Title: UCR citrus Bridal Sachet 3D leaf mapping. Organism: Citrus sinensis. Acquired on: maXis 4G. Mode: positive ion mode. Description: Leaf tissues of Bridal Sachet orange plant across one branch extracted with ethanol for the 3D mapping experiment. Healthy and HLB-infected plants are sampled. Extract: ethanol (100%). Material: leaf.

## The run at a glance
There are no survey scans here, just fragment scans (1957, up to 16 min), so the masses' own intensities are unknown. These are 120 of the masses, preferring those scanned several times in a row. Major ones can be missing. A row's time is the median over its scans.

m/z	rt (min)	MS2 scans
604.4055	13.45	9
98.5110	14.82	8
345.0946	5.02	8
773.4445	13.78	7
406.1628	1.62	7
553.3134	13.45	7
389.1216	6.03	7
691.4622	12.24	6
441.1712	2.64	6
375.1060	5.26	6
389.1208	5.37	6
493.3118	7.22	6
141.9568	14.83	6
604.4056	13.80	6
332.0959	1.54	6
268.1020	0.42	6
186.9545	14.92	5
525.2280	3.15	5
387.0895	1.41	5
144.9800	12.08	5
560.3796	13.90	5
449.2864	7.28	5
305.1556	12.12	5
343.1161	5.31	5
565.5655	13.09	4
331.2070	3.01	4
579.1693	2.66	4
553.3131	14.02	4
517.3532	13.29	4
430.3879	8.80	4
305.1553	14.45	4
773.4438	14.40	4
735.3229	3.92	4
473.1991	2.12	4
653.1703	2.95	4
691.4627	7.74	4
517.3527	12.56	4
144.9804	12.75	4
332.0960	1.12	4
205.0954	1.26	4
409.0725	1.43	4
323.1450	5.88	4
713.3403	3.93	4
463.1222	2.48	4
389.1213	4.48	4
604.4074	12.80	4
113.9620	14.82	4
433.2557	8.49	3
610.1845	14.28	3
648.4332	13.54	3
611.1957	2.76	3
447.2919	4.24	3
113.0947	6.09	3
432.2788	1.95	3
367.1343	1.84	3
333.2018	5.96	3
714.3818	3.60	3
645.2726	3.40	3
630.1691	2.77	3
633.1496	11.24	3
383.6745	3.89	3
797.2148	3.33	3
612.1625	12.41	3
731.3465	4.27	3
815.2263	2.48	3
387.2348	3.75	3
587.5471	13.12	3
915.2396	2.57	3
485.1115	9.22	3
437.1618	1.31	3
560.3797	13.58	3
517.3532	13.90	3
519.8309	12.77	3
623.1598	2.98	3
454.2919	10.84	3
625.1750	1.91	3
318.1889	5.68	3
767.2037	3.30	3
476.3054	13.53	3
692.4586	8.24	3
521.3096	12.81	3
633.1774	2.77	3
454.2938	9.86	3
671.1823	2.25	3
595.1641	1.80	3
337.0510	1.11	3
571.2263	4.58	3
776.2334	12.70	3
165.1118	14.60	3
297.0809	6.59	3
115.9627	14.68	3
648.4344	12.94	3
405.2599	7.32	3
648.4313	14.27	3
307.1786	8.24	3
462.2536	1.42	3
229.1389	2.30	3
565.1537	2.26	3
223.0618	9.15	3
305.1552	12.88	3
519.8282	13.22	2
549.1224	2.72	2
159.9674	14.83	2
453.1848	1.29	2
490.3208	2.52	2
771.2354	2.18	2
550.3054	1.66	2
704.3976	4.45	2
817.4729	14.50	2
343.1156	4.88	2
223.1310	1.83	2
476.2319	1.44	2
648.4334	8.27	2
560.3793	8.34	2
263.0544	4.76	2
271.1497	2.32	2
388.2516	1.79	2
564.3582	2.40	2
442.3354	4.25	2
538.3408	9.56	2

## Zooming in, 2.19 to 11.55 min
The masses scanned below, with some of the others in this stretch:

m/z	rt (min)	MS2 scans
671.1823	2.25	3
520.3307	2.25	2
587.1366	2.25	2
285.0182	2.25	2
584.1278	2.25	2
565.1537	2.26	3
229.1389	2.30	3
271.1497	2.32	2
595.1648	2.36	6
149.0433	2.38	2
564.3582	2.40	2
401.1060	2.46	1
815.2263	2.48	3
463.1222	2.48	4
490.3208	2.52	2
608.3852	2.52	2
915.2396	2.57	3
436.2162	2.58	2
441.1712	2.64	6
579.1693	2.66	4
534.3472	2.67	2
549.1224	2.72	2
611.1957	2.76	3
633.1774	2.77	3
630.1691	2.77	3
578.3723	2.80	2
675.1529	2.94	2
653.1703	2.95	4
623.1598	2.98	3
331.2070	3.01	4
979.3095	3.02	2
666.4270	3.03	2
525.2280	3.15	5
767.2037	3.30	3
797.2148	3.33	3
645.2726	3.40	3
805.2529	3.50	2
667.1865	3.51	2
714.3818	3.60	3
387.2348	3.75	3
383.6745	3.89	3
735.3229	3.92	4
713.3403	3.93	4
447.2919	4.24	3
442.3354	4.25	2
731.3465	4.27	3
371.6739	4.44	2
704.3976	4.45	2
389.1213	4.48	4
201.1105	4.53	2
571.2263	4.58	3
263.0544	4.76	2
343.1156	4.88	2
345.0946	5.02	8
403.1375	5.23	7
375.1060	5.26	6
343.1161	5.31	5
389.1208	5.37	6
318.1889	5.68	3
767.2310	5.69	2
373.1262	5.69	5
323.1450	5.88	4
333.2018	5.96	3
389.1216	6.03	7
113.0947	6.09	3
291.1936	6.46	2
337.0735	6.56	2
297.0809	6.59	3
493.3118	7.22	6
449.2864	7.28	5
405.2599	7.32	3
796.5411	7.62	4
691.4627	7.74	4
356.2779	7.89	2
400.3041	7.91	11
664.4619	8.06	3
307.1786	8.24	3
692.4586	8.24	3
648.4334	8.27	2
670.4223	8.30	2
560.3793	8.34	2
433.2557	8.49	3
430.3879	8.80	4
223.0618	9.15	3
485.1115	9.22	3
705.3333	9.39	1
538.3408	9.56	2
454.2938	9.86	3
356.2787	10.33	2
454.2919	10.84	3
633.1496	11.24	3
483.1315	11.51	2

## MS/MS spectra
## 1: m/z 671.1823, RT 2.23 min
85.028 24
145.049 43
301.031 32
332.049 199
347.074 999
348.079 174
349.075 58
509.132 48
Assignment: Likely formula C29H34O18 ([M+H]+, ion C29H35O18+). Confidence 0.97. Likely class: Flavonoids.
Assigned peaks: 145.049: C6H9O4+; 347.074: C17H15O8+; 349.075: C13H17O11+
Candidates for C29H34O18 [M+H]+, with the chance of each: COc1cc(-c2oc3cc(O)c(OC)c(O)c3c(=O)c2OC2OC(COC3OC(CO)C(O)C(O)C3O)C(O)C(O)C2O)ccc1O (8%); Limocitrin 3-O-sophoroside, COc1cc(-c2oc3c(OC)c(O)cc(O)c3c(=O)c2OC2OC(CO)C(O)C(O)C2OC2OC(CO)C(O)C(O)C2O)ccc1O (3%); COc1cc(-c2oc3c(OC)c(O)cc(O)c3c(=O)c2OC2OC(COC3OC(CO)C(O)C(O)C3O)C(O)C(O)C2O)ccc1O (in silico) (3%); none of these (86%)

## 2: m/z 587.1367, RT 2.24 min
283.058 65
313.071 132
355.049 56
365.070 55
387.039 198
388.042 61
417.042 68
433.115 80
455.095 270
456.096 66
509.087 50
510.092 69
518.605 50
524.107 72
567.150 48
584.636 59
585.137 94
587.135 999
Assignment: Tentative composition C26H28NaO14+. A better scan would help confirm this. Confidence 0.86.
Assigned peaks: 433.115: C21H21O10+; 509.087: C20H22NaO14+ (C6H6 lost); 587.135: C26H28NaO14+ (precursor)

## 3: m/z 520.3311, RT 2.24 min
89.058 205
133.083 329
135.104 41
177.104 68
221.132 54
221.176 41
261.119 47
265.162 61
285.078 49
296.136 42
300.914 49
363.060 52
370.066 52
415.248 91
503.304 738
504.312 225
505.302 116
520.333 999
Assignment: [M+NH4]+ of C22H46O12, probably undecaethylene glycol, OCCOCCOCCOCCOCCOCCOCCOCCOCCOCCOCCO. A better scan would help confirm this. Confidence 0.83.
Assigned peaks: 89.058: C4H9O2+ (piece *CCOCCO); 221.132: C17H17+; 265.162: C12H25O6+ (piece *CCOCCOCCOCCOCCOCCO); 503.304: C22H47O12+ (NH3 lost); 520.333: C22H50NO12+ (precursor)
Candidates for C22H46O12 [M+NH4]+, with the chance of each: undecaethylene glycol, OCCOCCOCCOCCOCCOCCOCCOCCOCCOCCOCCO (83%); none of these (17%)

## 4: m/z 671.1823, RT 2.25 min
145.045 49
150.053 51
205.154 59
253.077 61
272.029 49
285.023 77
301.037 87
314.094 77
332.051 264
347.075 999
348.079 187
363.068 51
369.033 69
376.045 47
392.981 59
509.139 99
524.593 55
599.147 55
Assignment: [M+H]+ of C29H34O18; a weak lead is Limocitrin 3,7-diglucoside, COc1cc(-c2oc3c(OC)c(OC4OC(CO)C(O)C(O)C4O)cc(O)c3c(=O)c2OC2OC(CO)C(O)C(O)C2O)ccc1O or something close to it. Confidence 0.51. Likely class: Flavonoids.
Assigned peaks: 285.023: C11H9O9+; 301.037: C8H13O12+; 347.075: C17H15O8+; 363.068: C17H15O9+; 509.139: C27H25O10+

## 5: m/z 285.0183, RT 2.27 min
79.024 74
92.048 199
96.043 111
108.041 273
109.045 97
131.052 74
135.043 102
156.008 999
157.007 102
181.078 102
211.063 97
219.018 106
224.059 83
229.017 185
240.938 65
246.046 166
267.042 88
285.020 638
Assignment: [M+H]+ of C10H9ClN4O2S; probably Sulfachloropyridazine, Nc1ccc(S(=O)(=O)Nc2ccc(Cl)nn2)cc1 or a near isomer. Confidence 0.88. Likely class: Benzene and substituted derivatives.
Assigned peaks: 92.048: C6H6N+; 229.017: C9H10ClN2OS+ (CN2O lost); 285.020: C10H10ClN4O2S+ (precursor)
Candidates for C10H9ClN4O2S [M+H]+, with the chance of each: Sulfachloropyridazine, Nc1ccc(S(=O)(=O)Nc2ccc(Cl)nn2)cc1 (39%); Sulfaclozine, Nc1ccc(S(=O)(=O)Nc2cncc(Cl)n2)cc1 (19%); none of these (42%)

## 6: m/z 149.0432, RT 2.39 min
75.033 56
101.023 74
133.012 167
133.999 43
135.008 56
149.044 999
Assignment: Tentative composition C5H9O5+. Confidence 0.62.
Assigned peaks: 101.023: C4H5O3+ (CH4O2 lost); 133.012: C4H5O5+ (CH4 lost); 149.044: C5H9O5+ (precursor)
Candidates for C5H8O5 [M+H]+, with the chance of each: 4-(methylperoxymethyl)-1,3-dioxolan-2-one, COOCC1COC(=O)O1 (14%); Ribono-1,4-lactone, O=C1OC(CO)C(O)C1O (4%); none of these (82%)

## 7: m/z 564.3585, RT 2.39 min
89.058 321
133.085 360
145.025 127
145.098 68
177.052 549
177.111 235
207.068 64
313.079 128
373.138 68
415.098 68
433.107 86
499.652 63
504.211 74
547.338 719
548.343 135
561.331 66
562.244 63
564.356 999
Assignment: Tentative composition C24H54NO13+.

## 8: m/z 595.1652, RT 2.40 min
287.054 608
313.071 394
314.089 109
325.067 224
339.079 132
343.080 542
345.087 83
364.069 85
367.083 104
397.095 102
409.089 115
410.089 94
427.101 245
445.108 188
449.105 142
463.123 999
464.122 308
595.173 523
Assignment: Precursor loses C5H8O4 to 463.123, C6H10O4 to 449.105. No formula scored well. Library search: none. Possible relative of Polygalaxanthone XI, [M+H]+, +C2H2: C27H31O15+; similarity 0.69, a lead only.

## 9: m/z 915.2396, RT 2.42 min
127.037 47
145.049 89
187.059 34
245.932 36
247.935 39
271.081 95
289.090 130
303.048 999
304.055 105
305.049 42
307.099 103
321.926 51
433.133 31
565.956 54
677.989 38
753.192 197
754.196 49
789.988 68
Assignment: Likely formula C39H46O25 ([M+H]+, ion C39H47O25+). Confidence 0.86.
Assigned peaks: 145.049: C6H9O4+; 271.081: C12H15O7+; 289.090: C12H17O8+; 303.048: C15H11O7+; 305.049: C11H13O10+

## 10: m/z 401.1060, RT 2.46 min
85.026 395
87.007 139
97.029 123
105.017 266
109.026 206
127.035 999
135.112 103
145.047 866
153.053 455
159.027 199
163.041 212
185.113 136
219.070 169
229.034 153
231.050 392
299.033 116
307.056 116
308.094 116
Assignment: Tentative composition C17H21O11+. A better scan would help confirm this. Much of the strong signal is not assigned to this ion.

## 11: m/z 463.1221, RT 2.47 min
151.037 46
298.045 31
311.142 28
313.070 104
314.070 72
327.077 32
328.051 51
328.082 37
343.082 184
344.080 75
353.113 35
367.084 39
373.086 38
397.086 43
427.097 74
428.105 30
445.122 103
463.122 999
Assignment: The ion is C22H23O11+.

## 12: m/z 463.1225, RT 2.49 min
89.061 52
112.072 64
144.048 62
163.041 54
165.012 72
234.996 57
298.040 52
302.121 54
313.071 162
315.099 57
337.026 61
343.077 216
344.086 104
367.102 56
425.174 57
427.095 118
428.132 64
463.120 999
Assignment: The ion is C22H23O11+. A better scan would help confirm this.

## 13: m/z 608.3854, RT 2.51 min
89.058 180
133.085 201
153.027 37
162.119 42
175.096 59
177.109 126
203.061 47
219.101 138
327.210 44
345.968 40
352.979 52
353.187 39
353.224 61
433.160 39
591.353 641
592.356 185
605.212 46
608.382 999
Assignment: [M+NH4]+ of C26H54O14, probably HO-PEG13-OH, OCCOCCOCCOCCOCCOCCOCCOCCOCCOCCOCCOCCOCCO. A better scan would help confirm this. Confidence 0.77.
Assigned peaks: 89.058: C4H9O2+ (piece *CCOCCO); 133.085: C6H13O3+ (piece *CCOCCOCCO); 175.096: C8H15O4+; 219.101: C13H15O3+; 327.210: C25H27+; 591.353: C26H55O14+ (NH3 lost); 608.382: C26H58NO14+ (precursor)
Candidates for C26H54O14 [M+NH4]+, with the chance of each: HO-PEG13-OH, OCCOCCOCCOCCOCCOCCOCCOCCOCCOCCOCCOCCOCCO (77%); none of these (23%)

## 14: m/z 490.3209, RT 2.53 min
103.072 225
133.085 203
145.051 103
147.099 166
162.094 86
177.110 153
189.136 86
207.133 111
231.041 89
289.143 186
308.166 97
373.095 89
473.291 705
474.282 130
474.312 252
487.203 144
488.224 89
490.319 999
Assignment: [M+NH4]+ of C21H44O11, probably COCCOCCOCCOCCOCCOCCOCCOCCOCCOCCO.

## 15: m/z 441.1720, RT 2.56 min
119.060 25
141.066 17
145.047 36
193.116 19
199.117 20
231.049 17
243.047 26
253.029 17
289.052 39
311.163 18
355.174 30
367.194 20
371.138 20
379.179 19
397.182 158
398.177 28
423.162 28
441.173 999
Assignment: Tentative composition C19H30NaO10+. Confidence 0.59.
Assigned peaks: 145.047: C4H10NaO4+; 231.049: C9H11O7+; 253.029: C9H10NaO7+; 397.182: C18H30NaO8+ (CO2 lost); 423.162: C19H28NaO9+ (H2O lost); 441.173: C19H30NaO10+ (precursor)

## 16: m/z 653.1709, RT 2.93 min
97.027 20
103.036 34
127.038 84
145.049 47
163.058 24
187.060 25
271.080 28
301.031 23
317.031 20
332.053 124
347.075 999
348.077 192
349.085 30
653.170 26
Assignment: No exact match. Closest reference: Spinacetin 3-gentiobioside, COc1cc(-c2oc3cc(O)c(OC)c(O)c3c(=O)c2OC2OC(COC3OC(CO)C(O)C(O)C3O)C(O)C(O)C2O)ccc1O ([M+H]+ 671.1818), shifted by -18.0106 (-H2O). 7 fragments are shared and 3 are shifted. That gives C29H33O17+. Probably water lost: an anhydro form, or an in-source dehydration ion of the same compound; the site is not known. The formula is firmer than the structure.
Assigned peaks: 97.027: C5H5O2+; 127.038: C6H7O3+; 145.049: C6H9O4+; 347.075: C17H15O8+; 653.170: C29H33O17+ (precursor)

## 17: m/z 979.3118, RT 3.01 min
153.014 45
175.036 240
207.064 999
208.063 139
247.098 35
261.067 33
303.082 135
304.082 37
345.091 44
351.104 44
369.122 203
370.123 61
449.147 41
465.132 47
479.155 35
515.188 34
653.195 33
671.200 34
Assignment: Likely formula C45H54O24 ([M+H]+, ion C45H55O24+). Confidence 0.93.
Assigned peaks: 207.064: C11H11O4+; 345.091: C25H13O2+; 351.104: C17H19O8+; 449.147: C15H29O15+; 465.132: C29H21O6+

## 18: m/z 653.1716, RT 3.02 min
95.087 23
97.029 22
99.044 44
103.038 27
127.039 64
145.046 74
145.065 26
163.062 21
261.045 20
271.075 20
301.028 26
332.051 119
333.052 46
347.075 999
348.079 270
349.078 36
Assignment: The ion is C29H33O17+. Confidence 1.00.
Assigned peaks: 99.044: C5H7O2+; 127.039: C6H7O3+; 347.075: C17H15O8+

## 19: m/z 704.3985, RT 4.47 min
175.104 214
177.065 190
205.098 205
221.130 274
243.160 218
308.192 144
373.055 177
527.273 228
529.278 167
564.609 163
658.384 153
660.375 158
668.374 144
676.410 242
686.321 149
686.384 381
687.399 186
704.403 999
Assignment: Formula C45H51F2N3O2 ([M+H]+), rings plus double bonds: 21. No structure assigned.
Assigned peaks: 175.104: C8H13F2N2+; 177.065: C9H9N2O2+; 221.130: C17H17+; 308.192: C17H24F2N3+; 660.375: C43H48F2N3O+ (C2H4O lost); 676.410: C44H52F2N3O+ (CO lost); 686.384: C45H50F2N3O+ (H2O lost); 704.403: C45H52F2N3O2+ (precursor)

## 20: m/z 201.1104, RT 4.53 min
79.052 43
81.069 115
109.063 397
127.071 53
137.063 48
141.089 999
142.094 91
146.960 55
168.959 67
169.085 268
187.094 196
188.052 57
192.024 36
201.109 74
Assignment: Likely formula C10H16O4 ([M+H]+, ion C10H17O4+). Confidence 0.98.
Assigned peaks: 81.069: C6H9+; 109.063: C7H9O+ (C3H8O3 lost); 141.089: C8H13O2+ (C2H4O2 lost); 169.085: C9H13O3+ (CH4O lost)
Candidates for C10H16O4 [M+H]+, with the chance of each: dimethyl cyclohexanedicarboxylate, COC(=O)C1CCC(C(=O)OC)CC1 (21%); dimethyl cyclohexane-1,1-dicarboxylate, COC(=O)C1(C(=O)OC)CCCCC1 (8%); dimethyl (1R,2R)-cyclohexane-1,2-dicarboxylate, COC(=O)C1CCCCC1C(=O)OC (4%); dimethyl 3-methylcyclopentane-1,1-dicarboxylate, COC(=O)C1(C(=O)OC)CCC(C)C1 (4%); none of these (63%)

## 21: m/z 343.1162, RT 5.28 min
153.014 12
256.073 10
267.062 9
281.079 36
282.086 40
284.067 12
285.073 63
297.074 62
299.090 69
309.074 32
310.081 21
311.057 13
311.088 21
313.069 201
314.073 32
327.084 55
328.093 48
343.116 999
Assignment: [M+H]+, C19H18O6, COc1ccc(-c2cc(=O)c3c(OC)c(OC)c(OC)cc3o2)cc1, Scutellarein tetramethyl ether [level 2]. Belongs to Phenylpropanoids and polyketides / Flavonoids.
Assigned peaks: 267.062: C16H11O4+ (C3H8O2 lost); 281.079: C17H13O4+ (C2H6O2 lost); 285.073: C16H13O5+ (C3H6O lost); 297.074: C17H13O5+ (C2H6O lost); 299.090: C17H15O5+ (C2H4O lost); 309.074: C18H13O5+; 311.088: C18H15O5+ (CH4O lost); 313.069: C17H13O6+ (C2H6 lost); 327.084: C18H15O6+ (CH4 lost); 343.116: C19H19O6+ (precursor)

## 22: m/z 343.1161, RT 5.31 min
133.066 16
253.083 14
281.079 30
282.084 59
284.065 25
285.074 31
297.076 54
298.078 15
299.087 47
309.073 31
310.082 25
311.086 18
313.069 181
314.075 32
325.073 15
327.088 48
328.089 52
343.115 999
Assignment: [M+H]+, C19H18O6, COc1c(OC)c(OC)cc2oc(-c3ccc(OC)cc3)cc(=O)c12, Scutellarein tetramethyl ether [level 2]. (Phenylpropanoids and polyketides / Flavonoids).
Assigned peaks: 253.083: C16H13O3+ (C3H6O3 lost); 281.079: C17H13O4+ (C2H6O2 lost); 285.074: C16H13O5+ (C3H6O lost); 297.076: C17H13O5+ (C2H6O lost); 309.073: C18H13O5+; 313.069: C17H13O6+ (C2H6 lost); 327.088: C18H15O6+ (CH4 lost); 343.115: C19H19O6+ (precursor)

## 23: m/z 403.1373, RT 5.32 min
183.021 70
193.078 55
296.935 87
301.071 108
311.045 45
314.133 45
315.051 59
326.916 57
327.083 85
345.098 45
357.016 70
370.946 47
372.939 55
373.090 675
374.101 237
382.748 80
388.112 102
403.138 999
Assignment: Likely formula C21H22O8 ([M+H]+, ion C21H23O8+). Confidence 0.93. Likely class: Flavonoids.
Assigned peaks: 301.071: C16H13O6+; 315.051: C16H11O7+ (C5H12O lost); 327.083: C18H15O6+ (C3H8O2 lost); 373.090: C19H17O8+ (C2H6 lost); 403.138: C21H23O8+ (precursor)

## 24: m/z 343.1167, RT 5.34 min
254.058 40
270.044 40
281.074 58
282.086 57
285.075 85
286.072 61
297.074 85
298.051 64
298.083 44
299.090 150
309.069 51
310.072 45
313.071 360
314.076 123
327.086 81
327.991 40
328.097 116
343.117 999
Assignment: Scutellarein tetramethyl ether, COc1ccc(-c2cc(=O)c3c(OC)c(OC)c(OC)cc3o2)cc1 or a close isomer (C19H18O6, [M+H]+). Confidence 0.93. Likely class: Flavonoids.
Assigned peaks: 285.075: C16H13O5+ (C3H6O lost); 297.074: C17H13O5+ (C2H6O lost); 299.090: C17H15O5+ (C2H4O lost); 313.071: C17H13O6+ (C2H6 lost); 327.086: C18H15O6+ (CH4 lost); 343.117: C19H19O6+ (precursor)
Candidates for C19H18O6 [M+H]+, with the chance of each: Scutellarein tetramethyl ether, COc1ccc(-c2cc(=O)c3c(OC)c(OC)c(OC)cc3o2)cc1 (47%); none of these (53%)

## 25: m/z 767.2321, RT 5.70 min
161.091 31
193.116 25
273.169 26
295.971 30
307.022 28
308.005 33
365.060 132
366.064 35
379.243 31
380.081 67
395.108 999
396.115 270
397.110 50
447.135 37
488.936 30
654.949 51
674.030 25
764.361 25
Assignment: The ion is C40H40NaO14+. Confidence 1.00. Likely class: Flavonoids.

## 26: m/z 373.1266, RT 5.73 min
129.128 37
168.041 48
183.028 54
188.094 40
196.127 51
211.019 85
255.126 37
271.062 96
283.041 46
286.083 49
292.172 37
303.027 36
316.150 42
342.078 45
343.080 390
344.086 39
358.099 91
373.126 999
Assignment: [M+H]+ of C20H20O7; a weak lead is Tangeritin, COc1ccc(-c2cc(=O)c3c(OC)c(OC)c(OC)c(OC)c3o2)cc1 or something close to it. Confidence 0.56. Likely class: Flavonoids.
Assigned peaks: 183.028: C8H7O5+; 343.080: C18H15O7+ (C2H6 lost); 373.126: C20H21O7+ (precursor)
Candidates for C20H20O7 [M+H]+, with the chance of each: Tangeritin, COc1ccc(-c2cc(=O)c3c(OC)c(OC)c(OC)c(OC)c3o2)cc1 (35%); 3,5,6,7,8-Pentamethoxyflavone, COc1c(OC)c(OC)c2c(=O)c(OC)c(-c3ccccc3)oc2c1OC (4%); none of these (61%)

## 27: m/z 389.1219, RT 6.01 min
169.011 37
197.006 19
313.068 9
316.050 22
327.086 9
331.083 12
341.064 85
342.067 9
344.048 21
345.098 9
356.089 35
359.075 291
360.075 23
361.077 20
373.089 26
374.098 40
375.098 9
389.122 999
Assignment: Tentative: 5-Demethylnobiletin (C20H20O8, [M+H]+), COc1ccc(-c2cc(=O)c3c(O)c(OC)c(OC)c(OC)c3o2)cc1OC, or a close isomer. (Flavonoids).
Assigned peaks: 197.006: C8H5O6+; 313.068: C17H13O6+ (C3H8O2 lost); 327.086: C18H15O6+ (C2H6O2 lost); 341.064: C18H13O7+; 345.098: C18H17O7+ (C2H4O lost); 359.075: C18H15O8+ (C2H6 lost); 373.089: C19H17O8+ (CH4 lost); 389.122: C20H21O8+ (precursor)

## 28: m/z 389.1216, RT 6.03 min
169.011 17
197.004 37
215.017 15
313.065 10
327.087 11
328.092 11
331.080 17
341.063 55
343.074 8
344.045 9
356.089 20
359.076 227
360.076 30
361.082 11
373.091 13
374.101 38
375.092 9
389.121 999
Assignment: C20H20O8, seen as [M+H]+. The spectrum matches 5-Demethylnobiletin, COc1ccc(-c2cc(=O)c3c(O)c(OC)c(OC)c(OC)c3o2)cc1OC (MSI level 2). Class: Phenylpropanoids and polyketides > Flavonoids.
Assigned peaks: 215.017: C8H7O7+; 327.087: C18H15O6+ (C2H6O2 lost); 331.080: C17H15O7+ (C3H6O lost); 341.063: C18H13O7+; 359.076: C18H15O8+ (C2H6 lost); 373.091: C19H17O8+ (CH4 lost); 389.121: C20H21O8+ (precursor)

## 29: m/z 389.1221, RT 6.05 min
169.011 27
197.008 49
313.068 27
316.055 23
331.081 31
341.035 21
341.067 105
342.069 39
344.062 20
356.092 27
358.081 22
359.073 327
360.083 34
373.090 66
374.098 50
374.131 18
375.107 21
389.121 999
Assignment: 5-Demethylnobiletin, COc1ccc(-c2cc(=O)c3c(O)c(OC)c(OC)c(OC)c3o2)cc1OC or a close isomer (C20H20O8, [M+H]+). Confidence 0.94. Likely class: Flavonoids.
Assigned peaks: 169.011: C7H5O5+; 197.008: C8H5O6+; 313.068: C17H13O6+ (C3H8O2 lost); 331.081: C17H15O7+ (C3H6O lost); 359.073: C18H15O8+ (C2H6 lost); 373.090: C19H17O8+ (CH4 lost); 375.107: C19H19O8+ (CH2 lost); 389.121: C20H21O8+ (precursor)
Candidates for C20H20O8 [M+H]+, with the chance of each: 5-Demethylnobiletin, COc1ccc(-c2cc(=O)c3c(O)c(OC)c(OC)c(OC)c3o2)cc1OC (41%); UNII-8YB4C23QVN, COc1ccc(-c2cc(=O)c3c(OC)c(OC)c(O)c(OC)c3o2)cc1OC (7%); none of these (52%)

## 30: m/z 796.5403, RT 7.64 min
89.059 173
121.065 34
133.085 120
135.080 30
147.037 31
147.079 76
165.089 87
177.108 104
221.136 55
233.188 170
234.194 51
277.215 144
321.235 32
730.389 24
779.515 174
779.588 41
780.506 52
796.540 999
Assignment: The ion is C40H78NO14+. Confidence 0.96.
Assigned peaks: 89.059: C4H9O2+; 121.065: C8H9O+; 133.085: C6H13O3+; 135.080: C9H11O+; 147.079: C10H11O+; 165.089: C10H13O2+; 221.136: C10H21O5+; 233.188: C16H25O+; 277.215: C18H29O2+; 779.515: C40H75O14+ (NH3 lost); 780.506: C39H74NO14+ (CH4 lost); 796.540: C40H78NO14+ (precursor)

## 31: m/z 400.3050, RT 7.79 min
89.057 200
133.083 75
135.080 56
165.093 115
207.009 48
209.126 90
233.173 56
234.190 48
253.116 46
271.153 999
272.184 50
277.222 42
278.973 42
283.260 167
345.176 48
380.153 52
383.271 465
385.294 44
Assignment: The ion is C22H42NO5+. Confidence 0.93.
Assigned peaks: 135.080: C9H11O+; 233.173: C12H25O4+; 271.153: C14H23O5+; 272.184: C14H26NO4+

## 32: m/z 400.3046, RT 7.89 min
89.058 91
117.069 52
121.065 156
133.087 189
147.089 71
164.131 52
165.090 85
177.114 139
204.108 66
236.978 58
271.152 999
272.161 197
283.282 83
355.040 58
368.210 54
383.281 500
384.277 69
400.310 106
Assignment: The ion is C22H42NO5+. Confidence 0.98.
Assigned peaks: 117.069: C9H9+; 121.065: C8H9O+; 165.090: C10H13O2+; 271.152: C14H23O5+; 383.281: C22H39O5+ (NH3 lost)

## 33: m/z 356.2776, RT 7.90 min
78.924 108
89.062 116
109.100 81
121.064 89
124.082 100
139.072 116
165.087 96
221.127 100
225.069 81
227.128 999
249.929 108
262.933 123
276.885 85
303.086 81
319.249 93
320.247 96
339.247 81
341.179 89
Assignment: The ion is C20H38NO4+. Confidence 0.96.
Assigned peaks: 109.100: C8H13+; 121.064: C8H9O+; 227.128: C12H19O4+

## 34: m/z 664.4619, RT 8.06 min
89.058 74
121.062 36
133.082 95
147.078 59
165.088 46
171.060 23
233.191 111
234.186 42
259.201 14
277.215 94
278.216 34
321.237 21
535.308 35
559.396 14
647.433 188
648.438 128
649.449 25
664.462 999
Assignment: The ion is C34H66NO11+. Confidence 0.99. Likely class: Benzene and substituted derivatives.
Assigned peaks: 89.058: C4H9O2+; 233.191: C16H25O+; 234.186: C15H24NO+; 277.215: C18H29O2+; 535.308: C26H47O11+; 647.433: C34H63O11+ (NH3 lost); 664.462: C34H66NO11+ (precursor)

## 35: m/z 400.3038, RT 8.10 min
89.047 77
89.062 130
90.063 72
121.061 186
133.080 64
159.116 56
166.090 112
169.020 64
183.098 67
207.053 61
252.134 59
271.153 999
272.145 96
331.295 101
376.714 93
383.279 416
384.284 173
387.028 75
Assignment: The ion is C22H42NO5+. Confidence 0.91.
Assigned peaks: 159.116: C12H15+; 271.153: C14H23O5+; 383.279: C22H39O5+ (NH3 lost)

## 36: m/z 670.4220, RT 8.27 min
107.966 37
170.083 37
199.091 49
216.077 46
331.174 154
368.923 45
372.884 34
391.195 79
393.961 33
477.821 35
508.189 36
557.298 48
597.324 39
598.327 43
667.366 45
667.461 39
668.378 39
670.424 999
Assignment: No formula scored well. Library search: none.

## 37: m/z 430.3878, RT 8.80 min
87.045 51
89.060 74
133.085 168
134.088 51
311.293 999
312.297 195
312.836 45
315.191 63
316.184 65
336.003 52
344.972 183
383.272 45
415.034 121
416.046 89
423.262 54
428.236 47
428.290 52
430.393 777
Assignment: Fragments with one fitting formula: 89.060 C4H9O2+. Ranked ion formulas (unconfirmed): C25H52NO4+ 0.09. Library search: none.

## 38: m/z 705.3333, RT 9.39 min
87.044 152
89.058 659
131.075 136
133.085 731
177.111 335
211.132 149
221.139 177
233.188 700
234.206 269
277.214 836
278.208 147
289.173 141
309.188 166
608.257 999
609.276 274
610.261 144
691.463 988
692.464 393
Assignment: Fragments with one fitting formula: 89.058 C4H9O2+, 87.044 C4H7O2+. No formula scored well. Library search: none.

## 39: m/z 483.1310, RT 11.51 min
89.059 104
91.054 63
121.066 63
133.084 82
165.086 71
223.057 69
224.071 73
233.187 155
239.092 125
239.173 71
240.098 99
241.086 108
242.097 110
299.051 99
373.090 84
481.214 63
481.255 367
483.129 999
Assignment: Fragments with one fitting formula: 91.054 C7H7+, 89.059 C4H9O2+. No formula scored well. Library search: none.

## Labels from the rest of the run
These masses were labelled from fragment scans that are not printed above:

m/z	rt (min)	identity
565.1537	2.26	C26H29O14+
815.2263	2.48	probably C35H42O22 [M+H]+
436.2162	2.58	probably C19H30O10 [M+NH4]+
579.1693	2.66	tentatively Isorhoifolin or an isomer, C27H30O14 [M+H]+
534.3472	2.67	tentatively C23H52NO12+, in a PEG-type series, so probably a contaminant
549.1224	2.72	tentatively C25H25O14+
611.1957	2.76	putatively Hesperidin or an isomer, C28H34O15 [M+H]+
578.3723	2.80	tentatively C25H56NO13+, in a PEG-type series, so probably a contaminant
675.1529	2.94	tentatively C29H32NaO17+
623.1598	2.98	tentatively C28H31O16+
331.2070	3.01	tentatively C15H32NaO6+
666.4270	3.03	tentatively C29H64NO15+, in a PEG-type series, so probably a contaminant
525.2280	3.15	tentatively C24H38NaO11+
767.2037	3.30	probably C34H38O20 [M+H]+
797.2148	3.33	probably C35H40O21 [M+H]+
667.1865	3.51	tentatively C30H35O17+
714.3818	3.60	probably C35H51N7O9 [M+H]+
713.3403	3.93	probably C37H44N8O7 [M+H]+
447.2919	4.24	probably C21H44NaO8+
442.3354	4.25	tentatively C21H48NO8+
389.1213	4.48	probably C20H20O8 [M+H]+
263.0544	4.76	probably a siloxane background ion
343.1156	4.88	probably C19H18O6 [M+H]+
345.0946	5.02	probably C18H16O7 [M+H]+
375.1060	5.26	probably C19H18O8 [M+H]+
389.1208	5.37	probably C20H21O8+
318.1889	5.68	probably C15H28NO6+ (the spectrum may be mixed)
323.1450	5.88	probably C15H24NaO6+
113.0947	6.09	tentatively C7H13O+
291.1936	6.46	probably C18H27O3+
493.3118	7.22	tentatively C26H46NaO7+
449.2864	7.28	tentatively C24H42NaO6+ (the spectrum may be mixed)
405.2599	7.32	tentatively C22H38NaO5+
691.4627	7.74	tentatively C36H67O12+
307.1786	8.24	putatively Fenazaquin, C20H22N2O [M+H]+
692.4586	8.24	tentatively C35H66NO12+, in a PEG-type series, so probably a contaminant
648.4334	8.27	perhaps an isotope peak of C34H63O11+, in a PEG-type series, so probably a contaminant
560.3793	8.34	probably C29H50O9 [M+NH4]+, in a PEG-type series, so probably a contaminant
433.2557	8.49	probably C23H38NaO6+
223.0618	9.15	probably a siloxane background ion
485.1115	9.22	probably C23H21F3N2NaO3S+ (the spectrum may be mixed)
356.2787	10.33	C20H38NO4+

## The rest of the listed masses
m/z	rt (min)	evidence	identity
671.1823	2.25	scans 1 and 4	tentatively Limocitrin 3,7-diglucoside or an isomer, C29H34O18 [M+H]+
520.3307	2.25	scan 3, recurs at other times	likely undecaethylene glycol, C22H46O12 [M+NH4]+, usually a lab contaminant (perhaps background, or a peak's tail)
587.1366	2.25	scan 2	tentatively C26H28NaO14+
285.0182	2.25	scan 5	likely Sulfachloropyridazine or an isomer, C10H9ClN4O2S [M+H]+, often an added standard
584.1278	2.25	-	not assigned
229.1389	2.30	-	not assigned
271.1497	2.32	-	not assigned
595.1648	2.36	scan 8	not assigned
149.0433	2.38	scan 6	tentatively C5H9O5+
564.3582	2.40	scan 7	tentatively C24H54NO13+
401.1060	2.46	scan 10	tentatively C17H21O11+ (the spectrum may be mixed)
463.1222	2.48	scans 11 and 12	probably C22H23O11+
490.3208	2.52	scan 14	likely COCCOCCOCCOCCOCCOCCOCCOCCOCCOCCO, C21H44O11 [M+NH4]+, usually a lab contaminant
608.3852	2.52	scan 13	likely HO-PEG13-OH, C26H54O14 [M+NH4]+, usually a lab contaminant
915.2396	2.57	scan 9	probably C39H46O25 [M+H]+
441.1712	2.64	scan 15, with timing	probably [M+Na]+ of the molecule that gives 436.2162 (C19H30O10)
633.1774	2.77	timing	probably [M+Na]+ of the molecule that gives 611.1957 (putatively Hesperidin or an isomer)
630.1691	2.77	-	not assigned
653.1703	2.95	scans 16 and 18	C29H33O17+
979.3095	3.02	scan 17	probably C45H54O24 [M+H]+
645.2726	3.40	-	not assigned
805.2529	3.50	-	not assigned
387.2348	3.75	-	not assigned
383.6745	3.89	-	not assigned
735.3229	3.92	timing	probably [M+Na]+ of the molecule that gives 713.3403 (C37H44N8O7)
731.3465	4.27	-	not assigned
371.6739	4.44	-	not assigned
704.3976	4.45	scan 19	probably C45H51F2N3O2 [M+H]+
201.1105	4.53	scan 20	probably C10H16O4 [M+H]+
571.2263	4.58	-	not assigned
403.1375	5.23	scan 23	probably C21H22O8 [M+H]+
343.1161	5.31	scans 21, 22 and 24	putatively Scutellarein tetramethyl ether, C19H18O6 [M+H]+
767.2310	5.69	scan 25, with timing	probably [2M+Na]+ of the molecule that gives 373.1262 (tentatively Tangeritin or an isomer)
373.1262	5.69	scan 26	tentatively Tangeritin or an isomer, C20H20O7 [M+H]+
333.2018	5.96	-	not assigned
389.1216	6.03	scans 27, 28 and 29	putatively 5-Demethylnobiletin, C20H20O8 [M+H]+
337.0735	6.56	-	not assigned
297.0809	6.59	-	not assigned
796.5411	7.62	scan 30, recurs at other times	C40H78NO14+ (perhaps background, or a peak's tail)
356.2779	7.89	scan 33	C20H38NO4+
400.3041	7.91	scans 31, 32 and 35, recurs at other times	C22H42NO5+ (perhaps background, or a peak's tail)
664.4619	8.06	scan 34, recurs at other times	C34H66NO11+ (perhaps background, or a peak's tail)
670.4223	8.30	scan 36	not assigned
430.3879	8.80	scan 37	not assigned
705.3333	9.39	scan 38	not assigned
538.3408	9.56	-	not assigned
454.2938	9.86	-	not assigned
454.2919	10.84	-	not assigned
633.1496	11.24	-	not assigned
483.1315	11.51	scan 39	not assigned

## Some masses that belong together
- At 2.58 min, 2 masses probably come from one molecule, C19H30O10: 436.2162 [M+NH4]+ and 441.1712 [M+Na]+.
- At 2.76 min, 2 masses probably come from one molecule, putatively Hesperidin or an isomer (C28H34O15): 611.1957 [M+H]+ and 633.1774 [M+Na]+.
- At 3.93 min, 2 masses probably come from one molecule, C37H44N8O7: 713.3403 [M+H]+ and 735.3229 [M+Na]+.
- At 5.69 min, 2 masses probably come from one molecule, tentatively Tangeritin or an isomer (C20H20O7): 373.1262 [M+H]+ and 767.2310 [2M+Na]+.